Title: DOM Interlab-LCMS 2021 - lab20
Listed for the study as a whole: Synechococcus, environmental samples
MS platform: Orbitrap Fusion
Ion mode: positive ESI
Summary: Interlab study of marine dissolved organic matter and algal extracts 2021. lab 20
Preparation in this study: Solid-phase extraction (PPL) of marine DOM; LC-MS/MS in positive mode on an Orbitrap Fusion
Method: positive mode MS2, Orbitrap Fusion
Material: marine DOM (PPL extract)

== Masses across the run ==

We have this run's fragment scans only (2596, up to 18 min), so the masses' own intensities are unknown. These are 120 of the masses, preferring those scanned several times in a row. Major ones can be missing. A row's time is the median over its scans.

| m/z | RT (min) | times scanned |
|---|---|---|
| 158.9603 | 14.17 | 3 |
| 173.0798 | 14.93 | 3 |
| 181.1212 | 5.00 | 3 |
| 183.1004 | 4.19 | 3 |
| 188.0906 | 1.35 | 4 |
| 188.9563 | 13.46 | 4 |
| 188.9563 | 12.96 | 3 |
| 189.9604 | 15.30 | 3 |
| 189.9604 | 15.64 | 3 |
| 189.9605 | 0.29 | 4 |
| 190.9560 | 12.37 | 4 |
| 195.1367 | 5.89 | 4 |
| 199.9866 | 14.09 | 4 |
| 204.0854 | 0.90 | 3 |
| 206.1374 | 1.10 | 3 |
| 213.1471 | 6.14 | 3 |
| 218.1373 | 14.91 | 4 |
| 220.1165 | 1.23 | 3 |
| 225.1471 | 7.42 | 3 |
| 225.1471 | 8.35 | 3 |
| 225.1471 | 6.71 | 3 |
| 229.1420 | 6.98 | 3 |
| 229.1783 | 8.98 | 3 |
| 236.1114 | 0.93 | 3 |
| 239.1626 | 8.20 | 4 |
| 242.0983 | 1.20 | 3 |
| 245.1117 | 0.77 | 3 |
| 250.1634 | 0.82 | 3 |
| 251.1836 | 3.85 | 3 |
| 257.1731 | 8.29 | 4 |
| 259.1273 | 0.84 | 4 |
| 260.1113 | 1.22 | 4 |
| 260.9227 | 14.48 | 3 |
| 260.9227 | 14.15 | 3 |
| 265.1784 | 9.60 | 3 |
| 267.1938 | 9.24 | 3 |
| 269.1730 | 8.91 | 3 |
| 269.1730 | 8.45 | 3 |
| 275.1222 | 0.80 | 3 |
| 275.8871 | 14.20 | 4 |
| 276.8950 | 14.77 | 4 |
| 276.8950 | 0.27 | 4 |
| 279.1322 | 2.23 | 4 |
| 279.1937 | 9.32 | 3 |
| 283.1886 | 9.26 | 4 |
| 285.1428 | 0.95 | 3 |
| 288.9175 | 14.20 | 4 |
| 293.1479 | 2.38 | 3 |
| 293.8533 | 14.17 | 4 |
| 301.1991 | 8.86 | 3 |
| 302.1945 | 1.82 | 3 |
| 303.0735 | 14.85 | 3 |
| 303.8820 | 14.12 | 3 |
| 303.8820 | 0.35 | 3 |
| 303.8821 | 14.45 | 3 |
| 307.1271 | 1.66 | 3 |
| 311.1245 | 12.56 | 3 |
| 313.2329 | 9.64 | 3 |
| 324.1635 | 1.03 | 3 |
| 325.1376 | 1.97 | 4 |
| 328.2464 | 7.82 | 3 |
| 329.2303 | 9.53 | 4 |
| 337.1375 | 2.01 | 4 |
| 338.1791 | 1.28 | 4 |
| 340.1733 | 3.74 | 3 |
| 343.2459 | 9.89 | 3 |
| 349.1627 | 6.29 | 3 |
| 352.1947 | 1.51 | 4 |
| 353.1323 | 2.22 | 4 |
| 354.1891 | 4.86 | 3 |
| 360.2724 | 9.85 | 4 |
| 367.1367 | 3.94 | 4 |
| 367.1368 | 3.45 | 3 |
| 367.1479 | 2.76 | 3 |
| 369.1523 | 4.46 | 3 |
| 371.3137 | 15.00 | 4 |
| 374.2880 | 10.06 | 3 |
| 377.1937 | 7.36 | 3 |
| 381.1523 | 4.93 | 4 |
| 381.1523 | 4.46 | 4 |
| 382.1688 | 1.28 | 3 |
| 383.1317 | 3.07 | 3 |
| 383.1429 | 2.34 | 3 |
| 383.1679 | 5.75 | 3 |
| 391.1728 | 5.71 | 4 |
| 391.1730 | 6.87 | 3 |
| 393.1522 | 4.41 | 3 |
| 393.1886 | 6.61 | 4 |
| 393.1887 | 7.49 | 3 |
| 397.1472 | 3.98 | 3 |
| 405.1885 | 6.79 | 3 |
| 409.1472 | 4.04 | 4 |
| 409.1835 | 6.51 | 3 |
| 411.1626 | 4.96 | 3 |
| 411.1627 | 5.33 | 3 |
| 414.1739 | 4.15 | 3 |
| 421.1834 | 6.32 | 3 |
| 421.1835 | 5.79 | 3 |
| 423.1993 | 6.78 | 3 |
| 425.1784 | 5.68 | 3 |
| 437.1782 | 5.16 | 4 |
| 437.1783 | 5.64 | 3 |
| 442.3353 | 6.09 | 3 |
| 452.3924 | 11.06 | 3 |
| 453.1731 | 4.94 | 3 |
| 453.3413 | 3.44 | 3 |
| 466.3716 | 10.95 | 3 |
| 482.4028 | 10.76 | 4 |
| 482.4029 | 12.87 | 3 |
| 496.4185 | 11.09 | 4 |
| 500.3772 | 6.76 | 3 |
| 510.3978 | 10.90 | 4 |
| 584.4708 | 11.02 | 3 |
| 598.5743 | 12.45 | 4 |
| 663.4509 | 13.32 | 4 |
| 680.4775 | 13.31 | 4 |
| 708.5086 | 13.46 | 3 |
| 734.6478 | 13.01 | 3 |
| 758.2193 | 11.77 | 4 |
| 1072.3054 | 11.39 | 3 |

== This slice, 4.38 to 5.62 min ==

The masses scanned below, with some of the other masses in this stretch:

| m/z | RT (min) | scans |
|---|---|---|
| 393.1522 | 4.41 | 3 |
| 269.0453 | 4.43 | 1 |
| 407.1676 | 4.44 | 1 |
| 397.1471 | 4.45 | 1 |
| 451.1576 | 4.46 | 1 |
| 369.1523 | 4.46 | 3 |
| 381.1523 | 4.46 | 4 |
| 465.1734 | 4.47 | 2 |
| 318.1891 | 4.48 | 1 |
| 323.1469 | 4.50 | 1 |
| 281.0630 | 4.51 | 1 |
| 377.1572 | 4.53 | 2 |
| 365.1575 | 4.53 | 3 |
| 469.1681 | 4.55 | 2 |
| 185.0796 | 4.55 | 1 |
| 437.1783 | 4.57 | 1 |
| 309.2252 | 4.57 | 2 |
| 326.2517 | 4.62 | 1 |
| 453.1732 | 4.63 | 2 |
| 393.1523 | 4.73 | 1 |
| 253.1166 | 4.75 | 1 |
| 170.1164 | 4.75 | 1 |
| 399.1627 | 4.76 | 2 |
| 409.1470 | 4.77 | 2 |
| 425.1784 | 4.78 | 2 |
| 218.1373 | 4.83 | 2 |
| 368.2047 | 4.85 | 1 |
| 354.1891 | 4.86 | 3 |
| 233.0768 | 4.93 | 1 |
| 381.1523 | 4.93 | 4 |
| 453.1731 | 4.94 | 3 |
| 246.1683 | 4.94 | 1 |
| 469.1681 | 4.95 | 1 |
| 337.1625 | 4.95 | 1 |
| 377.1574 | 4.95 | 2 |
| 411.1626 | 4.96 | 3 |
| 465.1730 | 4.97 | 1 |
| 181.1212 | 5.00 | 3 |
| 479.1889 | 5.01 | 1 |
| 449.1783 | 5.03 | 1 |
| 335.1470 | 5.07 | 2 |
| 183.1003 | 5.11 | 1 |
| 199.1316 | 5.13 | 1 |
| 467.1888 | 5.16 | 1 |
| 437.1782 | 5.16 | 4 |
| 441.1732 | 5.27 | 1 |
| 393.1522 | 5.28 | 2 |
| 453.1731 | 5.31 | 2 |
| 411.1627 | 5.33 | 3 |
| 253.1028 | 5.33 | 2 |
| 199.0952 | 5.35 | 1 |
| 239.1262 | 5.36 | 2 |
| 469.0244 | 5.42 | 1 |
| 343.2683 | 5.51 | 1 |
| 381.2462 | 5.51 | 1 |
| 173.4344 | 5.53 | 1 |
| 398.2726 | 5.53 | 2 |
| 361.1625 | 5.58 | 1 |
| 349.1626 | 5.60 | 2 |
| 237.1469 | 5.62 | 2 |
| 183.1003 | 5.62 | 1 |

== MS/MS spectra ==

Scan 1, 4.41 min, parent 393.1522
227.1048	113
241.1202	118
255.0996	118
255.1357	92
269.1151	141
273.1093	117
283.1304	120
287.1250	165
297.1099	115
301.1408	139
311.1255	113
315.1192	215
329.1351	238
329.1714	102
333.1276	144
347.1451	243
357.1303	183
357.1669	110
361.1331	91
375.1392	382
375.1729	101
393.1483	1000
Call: Losses from the precursor: 2 H2O to 357.1303, CH2O2 + H2O to 329.1351.

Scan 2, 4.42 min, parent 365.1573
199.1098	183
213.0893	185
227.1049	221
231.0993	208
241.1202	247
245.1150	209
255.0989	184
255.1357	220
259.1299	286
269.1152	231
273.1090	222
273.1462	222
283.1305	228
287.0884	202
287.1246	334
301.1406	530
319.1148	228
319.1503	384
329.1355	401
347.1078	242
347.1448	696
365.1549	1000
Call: Ion C19H25O7+, likely [M+H]+ of C19H24O7; structure open.
Fragment ions:
  365.1549 precursor
  329.1355 C19H21O5+ (2 H2O lost)
  319.1148 C17H19O6+ (C2H6O lost)
  301.1406 C18H21O4+ (CH2O2 + H2O lost)
  287.1246 C17H19O4+ (C2H6O3 lost)
  287.0884 C16H15O5+
  283.1305 C18H19O3+
  273.1462 C17H21O3+ (C2H4O4 lost)
  273.1090 C16H17O4+ (C3H8O3 lost)
  269.1152 C17H17O3+
  259.1299 C16H19O3+
  255.1357 C17H19O2+
  255.0989 C16H15O3+
  245.1150 C15H17O3+
  241.1202 C16H17O2+
  231.0993 C14H15O3+
  227.1049 C15H15O2+
  213.0893 C14H13O2+
  199.1098 C14H15O+

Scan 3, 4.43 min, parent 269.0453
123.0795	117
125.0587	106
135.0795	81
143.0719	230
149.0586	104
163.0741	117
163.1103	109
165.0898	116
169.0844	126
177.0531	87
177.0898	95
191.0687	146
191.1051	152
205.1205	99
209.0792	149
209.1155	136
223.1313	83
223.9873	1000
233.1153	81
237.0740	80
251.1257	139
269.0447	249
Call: Losses from the precursor: C2H7N to 223.9873. Low-mass fragments fit 165.0898 C10H13O2+, 135.0795 C9H11O+, 125.0587 C7H9O2+, 123.0795 C8H11O+.

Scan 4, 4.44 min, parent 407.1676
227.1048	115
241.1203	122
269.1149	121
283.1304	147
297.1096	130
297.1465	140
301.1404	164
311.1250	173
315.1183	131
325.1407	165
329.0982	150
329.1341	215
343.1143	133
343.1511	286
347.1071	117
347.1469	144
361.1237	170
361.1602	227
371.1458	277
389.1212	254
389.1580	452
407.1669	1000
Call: Ion C21H27O8+, likely [M+H]+ of C21H26O8; structure open.
Fragment ions:
  407.1669 precursor
  371.1458 C21H23O6+ (2 H2O lost)
  347.1469 C19H23O6+ (C2H4O2 lost)
  343.1511 C20H23O5+ (CH2O2 + H2O lost)
  343.1143 C19H19O6+
  325.1407 C20H21O4+
  311.1250 C19H19O4+
  301.1404 C18H21O4+
  297.1465 C19H21O3+
  297.1096 C18H17O4+
  283.1304 C18H19O3+
  269.1149 C17H17O3+
  241.1203 C16H17O2+
  227.1048 C15H15O2+

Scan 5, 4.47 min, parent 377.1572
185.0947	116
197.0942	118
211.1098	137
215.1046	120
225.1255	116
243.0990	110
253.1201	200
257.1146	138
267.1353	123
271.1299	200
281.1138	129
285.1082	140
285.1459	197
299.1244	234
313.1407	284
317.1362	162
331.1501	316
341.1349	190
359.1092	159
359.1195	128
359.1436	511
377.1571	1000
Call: Ion C20H25O7+, likely [M+H]+ of C20H24O7; structure open.
Fragment ions:
  377.1571 precursor
  341.1349 C20H21O5+ (2 H2O lost)
  317.1362 C18H21O5+ (C2H4O2 lost)
  313.1407 C19H21O4+ (CH2O2 + H2O lost)
  285.1459 C18H21O3+ (C2H4O4 lost)
  271.1299 C17H19O3+
  267.1353 C18H19O2+
  257.1146 C16H17O3+
  253.1201 C17H17O2+
  243.0990 C15H15O3+
  225.1255 C16H17O+
  215.1046 C14H15O2+
  211.1098 C15H15O+
  197.0942 C14H13O+
  185.0947 C13H13O+

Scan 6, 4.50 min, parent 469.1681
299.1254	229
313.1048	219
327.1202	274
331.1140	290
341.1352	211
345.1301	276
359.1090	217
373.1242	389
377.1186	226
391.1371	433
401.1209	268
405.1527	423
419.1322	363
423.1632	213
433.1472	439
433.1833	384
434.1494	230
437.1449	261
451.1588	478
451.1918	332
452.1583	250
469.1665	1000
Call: Tentative composition C22H29O11+.

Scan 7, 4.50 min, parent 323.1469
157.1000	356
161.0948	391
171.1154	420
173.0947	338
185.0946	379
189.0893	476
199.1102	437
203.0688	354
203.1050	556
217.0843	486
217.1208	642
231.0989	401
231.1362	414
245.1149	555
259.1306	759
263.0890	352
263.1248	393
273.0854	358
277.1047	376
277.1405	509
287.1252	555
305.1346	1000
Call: Losses from the precursor: 2 H2O to 287.1252, CH2O2 to 277.1405, C2H4O2 to 263.1248, CH2O2 + H2O to 259.1306. Low-mass fragments fit 171.1154 C13H15+, 157.1000 C12H13+.

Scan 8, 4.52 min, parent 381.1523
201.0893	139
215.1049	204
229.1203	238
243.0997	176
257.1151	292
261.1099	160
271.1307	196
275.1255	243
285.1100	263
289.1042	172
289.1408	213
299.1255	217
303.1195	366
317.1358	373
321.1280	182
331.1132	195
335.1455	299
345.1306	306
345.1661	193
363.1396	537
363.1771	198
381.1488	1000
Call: Losses from the precursor: 2 H2O to 345.1306, CH2O2 to 335.1455, CH2O2 + H2O to 317.1358, C6H12O6 to 201.0893.

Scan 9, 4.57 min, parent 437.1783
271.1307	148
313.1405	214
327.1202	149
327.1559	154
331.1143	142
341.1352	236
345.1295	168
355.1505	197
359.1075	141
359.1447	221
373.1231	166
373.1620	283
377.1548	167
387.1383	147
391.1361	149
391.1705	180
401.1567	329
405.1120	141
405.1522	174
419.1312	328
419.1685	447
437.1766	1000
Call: Ion C22H29O9+, likely [M+H]+ of C22H28O9; structure open.
Fragment ions:
  437.1766 precursor
  405.1522 C21H25O8+ (CH4O lost)
  401.1567 C22H25O7+ (2 H2O lost)
  391.1361 C20H23O8+ (C2H6O lost)
  373.1620 C21H25O6+ (CH2O2 + H2O lost)
  355.1505 C21H23O5+
  345.1295 C19H21O6+ (C3H8O3 lost)
  341.1352 C20H21O5+
  331.1143 C18H19O6+
  327.1559 C20H23O4+
  327.1202 C19H19O5+
  313.1405 C19H21O4+
  271.1307 C17H19O3+

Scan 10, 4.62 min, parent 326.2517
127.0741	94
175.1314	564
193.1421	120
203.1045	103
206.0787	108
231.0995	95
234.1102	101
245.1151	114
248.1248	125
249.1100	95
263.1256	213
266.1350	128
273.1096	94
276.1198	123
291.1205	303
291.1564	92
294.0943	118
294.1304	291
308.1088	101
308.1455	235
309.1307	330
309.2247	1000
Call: Ion C15H36NO6+, likely [M+NH4]+ of C15H32O6; structure open.

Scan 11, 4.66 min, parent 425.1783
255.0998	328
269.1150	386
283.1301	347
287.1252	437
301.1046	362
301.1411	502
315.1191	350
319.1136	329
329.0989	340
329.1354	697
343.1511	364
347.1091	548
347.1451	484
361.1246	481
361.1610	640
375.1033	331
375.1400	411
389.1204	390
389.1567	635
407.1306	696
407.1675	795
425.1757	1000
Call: Ion C21H29O9+, likely [M+H]+ of C21H28O9; structure open.
Fragment ions:
  425.1757 precursor
  407.1675 C21H27O8+ (H2O lost)
  389.1567 C21H25O7+ (2 H2O lost)
  375.1400 C20H23O7+
  361.1610 C20H25O6+ (CH2O2 + H2O lost)
  361.1246 C19H21O7+
  347.1091 C18H19O7+
  343.1511 C20H23O5+
  329.1354 C19H21O5+
  329.0989 C18H17O6+
  301.1411 C18H21O4+
  287.1252 C17H19O4+
  283.1301 C18H19O3+

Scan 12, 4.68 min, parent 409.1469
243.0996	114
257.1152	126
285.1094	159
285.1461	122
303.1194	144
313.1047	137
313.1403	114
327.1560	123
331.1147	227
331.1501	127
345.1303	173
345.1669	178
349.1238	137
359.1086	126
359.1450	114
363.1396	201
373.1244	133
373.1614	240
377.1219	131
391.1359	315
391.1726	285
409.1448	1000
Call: Ion C20H25O9+, likely [M+H]+ of C20H24O9; structure open.
Fragment ions:
  409.1448 precursor
  391.1359 C20H23O8+ (H2O lost)
  373.1244 C20H21O7+ (2 H2O lost)
  359.1086 C19H19O7+
  345.1303 C19H21O6+ (CH2O2 + H2O lost)
  331.1147 C18H19O6+ (C2H6O3 lost)
  313.1403 C19H21O4+ (CH4O5 lost)
  313.1047 C18H17O5+
  303.1194 C17H19O5+
  285.1461 C18H21O3+
  285.1094 C17H17O4+
  257.1152 C16H17O3+
  243.0996 C15H15O3+

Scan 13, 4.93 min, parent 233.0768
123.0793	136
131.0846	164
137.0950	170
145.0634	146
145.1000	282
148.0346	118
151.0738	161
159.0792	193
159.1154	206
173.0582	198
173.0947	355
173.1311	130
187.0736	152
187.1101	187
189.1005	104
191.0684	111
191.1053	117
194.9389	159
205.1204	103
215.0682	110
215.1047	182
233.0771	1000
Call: Tentative composition C11H14NaO4+. This spectrum alone may not be enough to confirm it.

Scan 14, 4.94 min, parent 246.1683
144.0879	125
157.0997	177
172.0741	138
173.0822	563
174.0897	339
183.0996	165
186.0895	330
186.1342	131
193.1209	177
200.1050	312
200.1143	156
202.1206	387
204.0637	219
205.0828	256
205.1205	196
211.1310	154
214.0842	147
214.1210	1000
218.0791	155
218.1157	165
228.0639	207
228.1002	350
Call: Tentative composition C12H24NO4+.

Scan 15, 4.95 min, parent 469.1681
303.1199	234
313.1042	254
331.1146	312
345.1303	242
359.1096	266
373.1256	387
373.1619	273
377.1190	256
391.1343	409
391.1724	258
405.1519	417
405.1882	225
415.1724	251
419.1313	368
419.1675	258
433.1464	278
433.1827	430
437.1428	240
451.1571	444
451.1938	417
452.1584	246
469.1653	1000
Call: Tentative composition C22H29O11+.
Fragment ions:
  469.1653 precursor
  451.1571 C22H27O10+ (H2O lost)
  433.1464 C22H25O9+ (2 H2O lost)
  419.1313 C21H23O9+
  405.1519 C21H25O8+ (CH2O2 + H2O lost)
  391.1724 C21H27O7+ (CH2O4 lost)
  377.1190 C19H21O8+ (C3H8O3 lost)
  373.1619 C21H25O6+ (CH4O5 lost)
  373.1256 C20H21O7+
  359.1096 C19H19O7+
  345.1303 C19H21O6+
  331.1146 C18H19O6+
  303.1199 C17H19O5+

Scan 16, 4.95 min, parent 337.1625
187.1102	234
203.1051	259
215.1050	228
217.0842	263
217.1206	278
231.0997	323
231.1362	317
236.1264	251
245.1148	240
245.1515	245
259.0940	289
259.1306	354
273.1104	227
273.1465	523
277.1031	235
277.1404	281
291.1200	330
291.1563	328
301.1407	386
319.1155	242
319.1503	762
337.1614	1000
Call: Ion C18H25O6+, likely [M+H]+ of C18H24O6; structure open.
Fragment ions:
  337.1614 precursor
  301.1407 C18H21O4+ (2 H2O lost)
  291.1563 C17H23O4+ (CH2O2 lost)
  291.1200 C16H19O5+ (C2H6O lost)
  277.1404 C16H21O4+ (C2H4O2 lost)
  273.1465 C17H21O3+ (CH2O2 + H2O lost)
  273.1104 C16H17O4+
  259.1306 C16H19O3+ (C2H6O3 lost)
  259.0940 C15H15O4+
  245.1515 C16H21O2+ (C2H4O4 lost)
  245.1148 C15H17O3+ (C3H8O3 lost)
  231.1362 C15H19O2+
  231.0997 C14H15O3+
  217.1206 C14H17O2+
  217.0842 C13H13O3+
  215.1050 C14H15O2+
  203.1051 C13H15O2+
  187.1102 C13H15O+

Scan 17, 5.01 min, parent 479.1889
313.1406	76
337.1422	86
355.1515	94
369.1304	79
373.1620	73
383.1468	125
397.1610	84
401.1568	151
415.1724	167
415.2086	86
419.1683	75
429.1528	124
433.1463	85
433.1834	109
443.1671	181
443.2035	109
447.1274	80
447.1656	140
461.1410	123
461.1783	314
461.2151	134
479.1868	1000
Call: Ion C24H31O10+, likely [M+H]+ of C24H30O10; structure open.
Fragment ions:
  479.1868 precursor
  461.1783 C24H29O9+ (H2O lost)
  443.1671 C24H27O8+ (2 H2O lost)
  433.1834 C23H29O8+ (CH2O2 lost)
  433.1463 C22H25O9+ (C2H6O lost)
  415.1724 C23H27O7+ (CH2O2 + H2O lost)
  401.1568 C22H25O7+ (C2H6O3 lost)
  397.1610 C23H25O6+
  383.1468 C22H23O6+
  373.1620 C21H25O6+
  369.1304 C21H21O6+
  355.1515 C21H23O5+
  313.1406 C19H21O4+

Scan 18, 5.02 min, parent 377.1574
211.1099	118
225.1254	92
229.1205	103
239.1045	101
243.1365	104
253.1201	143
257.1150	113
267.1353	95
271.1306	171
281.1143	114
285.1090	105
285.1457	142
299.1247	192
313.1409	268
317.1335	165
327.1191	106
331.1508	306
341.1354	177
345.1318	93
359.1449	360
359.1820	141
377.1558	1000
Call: Ion C20H25O7+, likely [M+H]+ of C20H24O7; structure open.
Fragment ions:
  377.1558 precursor
  341.1354 C20H21O5+ (2 H2O lost)
  331.1508 C19H23O5+ (CH2O2 lost)
  313.1409 C19H21O4+ (CH2O2 + H2O lost)
  299.1247 C18H19O4+ (C2H6O3 lost)
  285.1457 C18H21O3+ (C2H4O4 lost)
  285.1090 C17H17O4+ (C3H8O3 lost)
  281.1143 C18H17O3+
  271.1306 C17H19O3+
  267.1353 C18H19O2+
  257.1150 C16H17O3+
  253.1201 C17H17O2+
  243.1365 C16H19O2+
  239.1045 C16H15O2+
  229.1205 C15H17O2+
  225.1254 C16H17O+
  211.1099 C15H15O+

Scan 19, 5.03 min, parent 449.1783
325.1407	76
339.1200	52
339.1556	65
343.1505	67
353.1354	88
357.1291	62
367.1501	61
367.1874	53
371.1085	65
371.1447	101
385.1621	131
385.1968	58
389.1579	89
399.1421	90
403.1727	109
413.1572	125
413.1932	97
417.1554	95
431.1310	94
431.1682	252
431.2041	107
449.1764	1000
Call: Ion C23H29O9+, likely [M+H]+ of C23H28O9; structure open.
Fragment ions:
  449.1764 precursor
  413.1572 C23H25O7+ (2 H2O lost)
  403.1727 C22H27O7+ (CH2O2 lost)
  385.1621 C22H25O6+ (CH2O2 + H2O lost)
  371.1085 C20H19O7+
  367.1501 C22H23O5+
  353.1354 C21H21O5+
  343.1505 C20H23O5+
  339.1556 C21H23O4+
  339.1200 C20H19O5+
  325.1407 C20H21O4+

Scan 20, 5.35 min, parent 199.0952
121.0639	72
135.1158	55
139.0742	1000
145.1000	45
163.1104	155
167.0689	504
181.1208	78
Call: Ion C10H15O4+, likely [M+H]+ of C10H14O4; structure open.
Fragment ions:
  167.0689 C9H11O3+ (CH4O lost)
  139.0742 C8H11O2+ (C2H4O2 lost)
  121.0639 C8H9O+ (C2H6O3 lost)

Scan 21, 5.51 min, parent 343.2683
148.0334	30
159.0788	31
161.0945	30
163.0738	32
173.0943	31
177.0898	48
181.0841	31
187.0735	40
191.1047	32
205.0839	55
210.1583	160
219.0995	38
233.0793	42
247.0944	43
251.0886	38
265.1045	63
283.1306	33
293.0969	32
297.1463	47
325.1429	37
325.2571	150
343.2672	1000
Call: Losses from the precursor: H2O to 325.2571.

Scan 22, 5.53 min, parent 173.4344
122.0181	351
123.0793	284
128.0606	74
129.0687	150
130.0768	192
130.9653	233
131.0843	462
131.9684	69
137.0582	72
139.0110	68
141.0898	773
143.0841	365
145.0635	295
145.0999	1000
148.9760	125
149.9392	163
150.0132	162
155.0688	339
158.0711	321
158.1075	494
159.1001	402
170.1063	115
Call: No confident match or formula.

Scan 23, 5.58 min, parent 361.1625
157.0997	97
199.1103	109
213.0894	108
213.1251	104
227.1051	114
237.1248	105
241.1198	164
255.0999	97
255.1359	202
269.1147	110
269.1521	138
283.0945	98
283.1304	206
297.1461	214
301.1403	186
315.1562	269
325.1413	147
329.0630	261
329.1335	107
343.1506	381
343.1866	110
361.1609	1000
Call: Ion C20H25O6+, likely [M+H]+ of C20H24O6; structure open.
Fragment ions:
  361.1609 precursor
  343.1506 C20H23O5+ (H2O lost)
  325.1413 C20H21O4+ (2 H2O lost)
  315.1562 C19H23O4+ (CH2O2 lost)
  301.1403 C18H21O4+ (C2H4O2 lost)
  297.1461 C19H21O3+ (CH2O2 + H2O lost)
  283.1304 C18H19O3+ (C2H6O3 lost)
  283.0945 C17H15O4+
  269.1521 C18H21O2+ (C2H4O4 lost)
  269.1147 C17H17O3+ (C3H8O3 lost)
  255.1359 C17H19O2+
  255.0999 C16H15O3+
  241.1198 C16H17O2+
  237.1248 C17H17O+
  227.1051 C15H15O2+
  213.1251 C15H17O+
  213.0894 C14H13O2+
  199.1103 C14H15O+
  157.0997 C12H13+

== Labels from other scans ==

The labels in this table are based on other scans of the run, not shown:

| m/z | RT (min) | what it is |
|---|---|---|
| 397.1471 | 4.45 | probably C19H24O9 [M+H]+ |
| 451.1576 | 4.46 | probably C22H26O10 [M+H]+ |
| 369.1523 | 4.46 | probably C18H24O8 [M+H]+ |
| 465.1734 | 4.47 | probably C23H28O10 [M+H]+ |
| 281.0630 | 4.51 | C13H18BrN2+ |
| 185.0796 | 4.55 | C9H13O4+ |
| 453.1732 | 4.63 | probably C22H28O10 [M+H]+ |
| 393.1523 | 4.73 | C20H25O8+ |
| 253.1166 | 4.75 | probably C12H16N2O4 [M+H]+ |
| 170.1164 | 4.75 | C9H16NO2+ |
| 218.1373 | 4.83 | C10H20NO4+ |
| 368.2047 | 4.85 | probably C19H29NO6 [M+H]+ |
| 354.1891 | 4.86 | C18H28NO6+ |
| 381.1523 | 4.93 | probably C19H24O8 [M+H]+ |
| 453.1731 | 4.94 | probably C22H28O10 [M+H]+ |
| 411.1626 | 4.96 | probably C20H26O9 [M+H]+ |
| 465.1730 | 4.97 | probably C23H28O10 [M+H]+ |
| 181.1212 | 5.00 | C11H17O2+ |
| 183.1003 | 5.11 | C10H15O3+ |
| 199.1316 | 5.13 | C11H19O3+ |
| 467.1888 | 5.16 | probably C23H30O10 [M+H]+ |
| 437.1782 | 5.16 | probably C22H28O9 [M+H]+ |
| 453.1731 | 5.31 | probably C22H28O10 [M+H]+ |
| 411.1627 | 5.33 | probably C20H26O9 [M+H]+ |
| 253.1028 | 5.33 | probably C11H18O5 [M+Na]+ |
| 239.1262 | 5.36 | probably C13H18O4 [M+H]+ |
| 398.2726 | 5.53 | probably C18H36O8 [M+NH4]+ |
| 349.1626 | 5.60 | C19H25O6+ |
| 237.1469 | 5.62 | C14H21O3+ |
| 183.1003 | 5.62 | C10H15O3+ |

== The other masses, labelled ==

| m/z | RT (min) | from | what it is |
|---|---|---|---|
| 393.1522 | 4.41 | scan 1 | unknown |
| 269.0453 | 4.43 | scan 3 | unknown |
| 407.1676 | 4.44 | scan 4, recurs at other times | probably C21H26O8 [M+H]+ (perhaps background, or a peak's tail) |
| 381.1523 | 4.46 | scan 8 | unknown |
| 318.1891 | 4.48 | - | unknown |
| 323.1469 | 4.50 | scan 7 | unknown |
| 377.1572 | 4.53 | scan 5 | probably C20H24O7 [M+H]+ |
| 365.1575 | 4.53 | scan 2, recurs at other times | probably C19H24O7 [M+H]+ (perhaps background, or a peak's tail) |
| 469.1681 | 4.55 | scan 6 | tentatively C22H29O11+ |
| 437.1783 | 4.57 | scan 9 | probably C22H28O9 [M+H]+ |
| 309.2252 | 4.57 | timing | probably [M+H]+ of the molecule that gives 326.2517 (C15H32O6) |
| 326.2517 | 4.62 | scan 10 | probably C15H32O6 [M+NH4]+ |
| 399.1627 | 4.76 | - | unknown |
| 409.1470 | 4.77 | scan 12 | probably C20H24O9 [M+H]+ |
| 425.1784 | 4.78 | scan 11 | probably C21H28O9 [M+H]+ |
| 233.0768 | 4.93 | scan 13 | tentatively C11H14NaO4+ |
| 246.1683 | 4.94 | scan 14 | tentatively C12H24NO4+ |
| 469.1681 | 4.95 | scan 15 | tentatively C22H29O11+ |
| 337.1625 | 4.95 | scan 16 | probably C18H24O6 [M+H]+ |
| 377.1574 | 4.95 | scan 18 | probably C20H24O7 [M+H]+ |
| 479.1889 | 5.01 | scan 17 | probably C24H30O10 [M+H]+ |
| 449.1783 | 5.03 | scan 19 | probably C23H28O9 [M+H]+ |
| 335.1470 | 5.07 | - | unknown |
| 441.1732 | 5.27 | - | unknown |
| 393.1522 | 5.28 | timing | probably [M+H-H2O]+ of the molecule that gives 411.1627 (C20H26O9) |
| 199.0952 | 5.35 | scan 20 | probably C10H14O4 [M+H]+ |
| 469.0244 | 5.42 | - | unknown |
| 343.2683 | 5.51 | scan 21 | unknown |
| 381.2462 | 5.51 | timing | probably [M+H]+ of the molecule that gives 398.2726 (C18H36O8) |
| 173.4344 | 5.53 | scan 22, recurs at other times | unknown (perhaps background, or a peak's tail) |
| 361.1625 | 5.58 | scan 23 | probably C20H24O6 [M+H]+ |

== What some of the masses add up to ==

- At 4.62 min, 2 masses probably come from one molecule, C15H32O6: 326.2517 [M+NH4]+ and 309.2252 [M+H]+.
- At 5.33 min, 2 masses probably come from one molecule, C20H26O9: 411.1627 [M+H]+ and 393.1522 [M+H-H2O]+.
- At 5.53 min, 2 masses probably come from one molecule, C18H36O8: 398.2726 [M+NH4]+ and 381.2462 [M+H]+.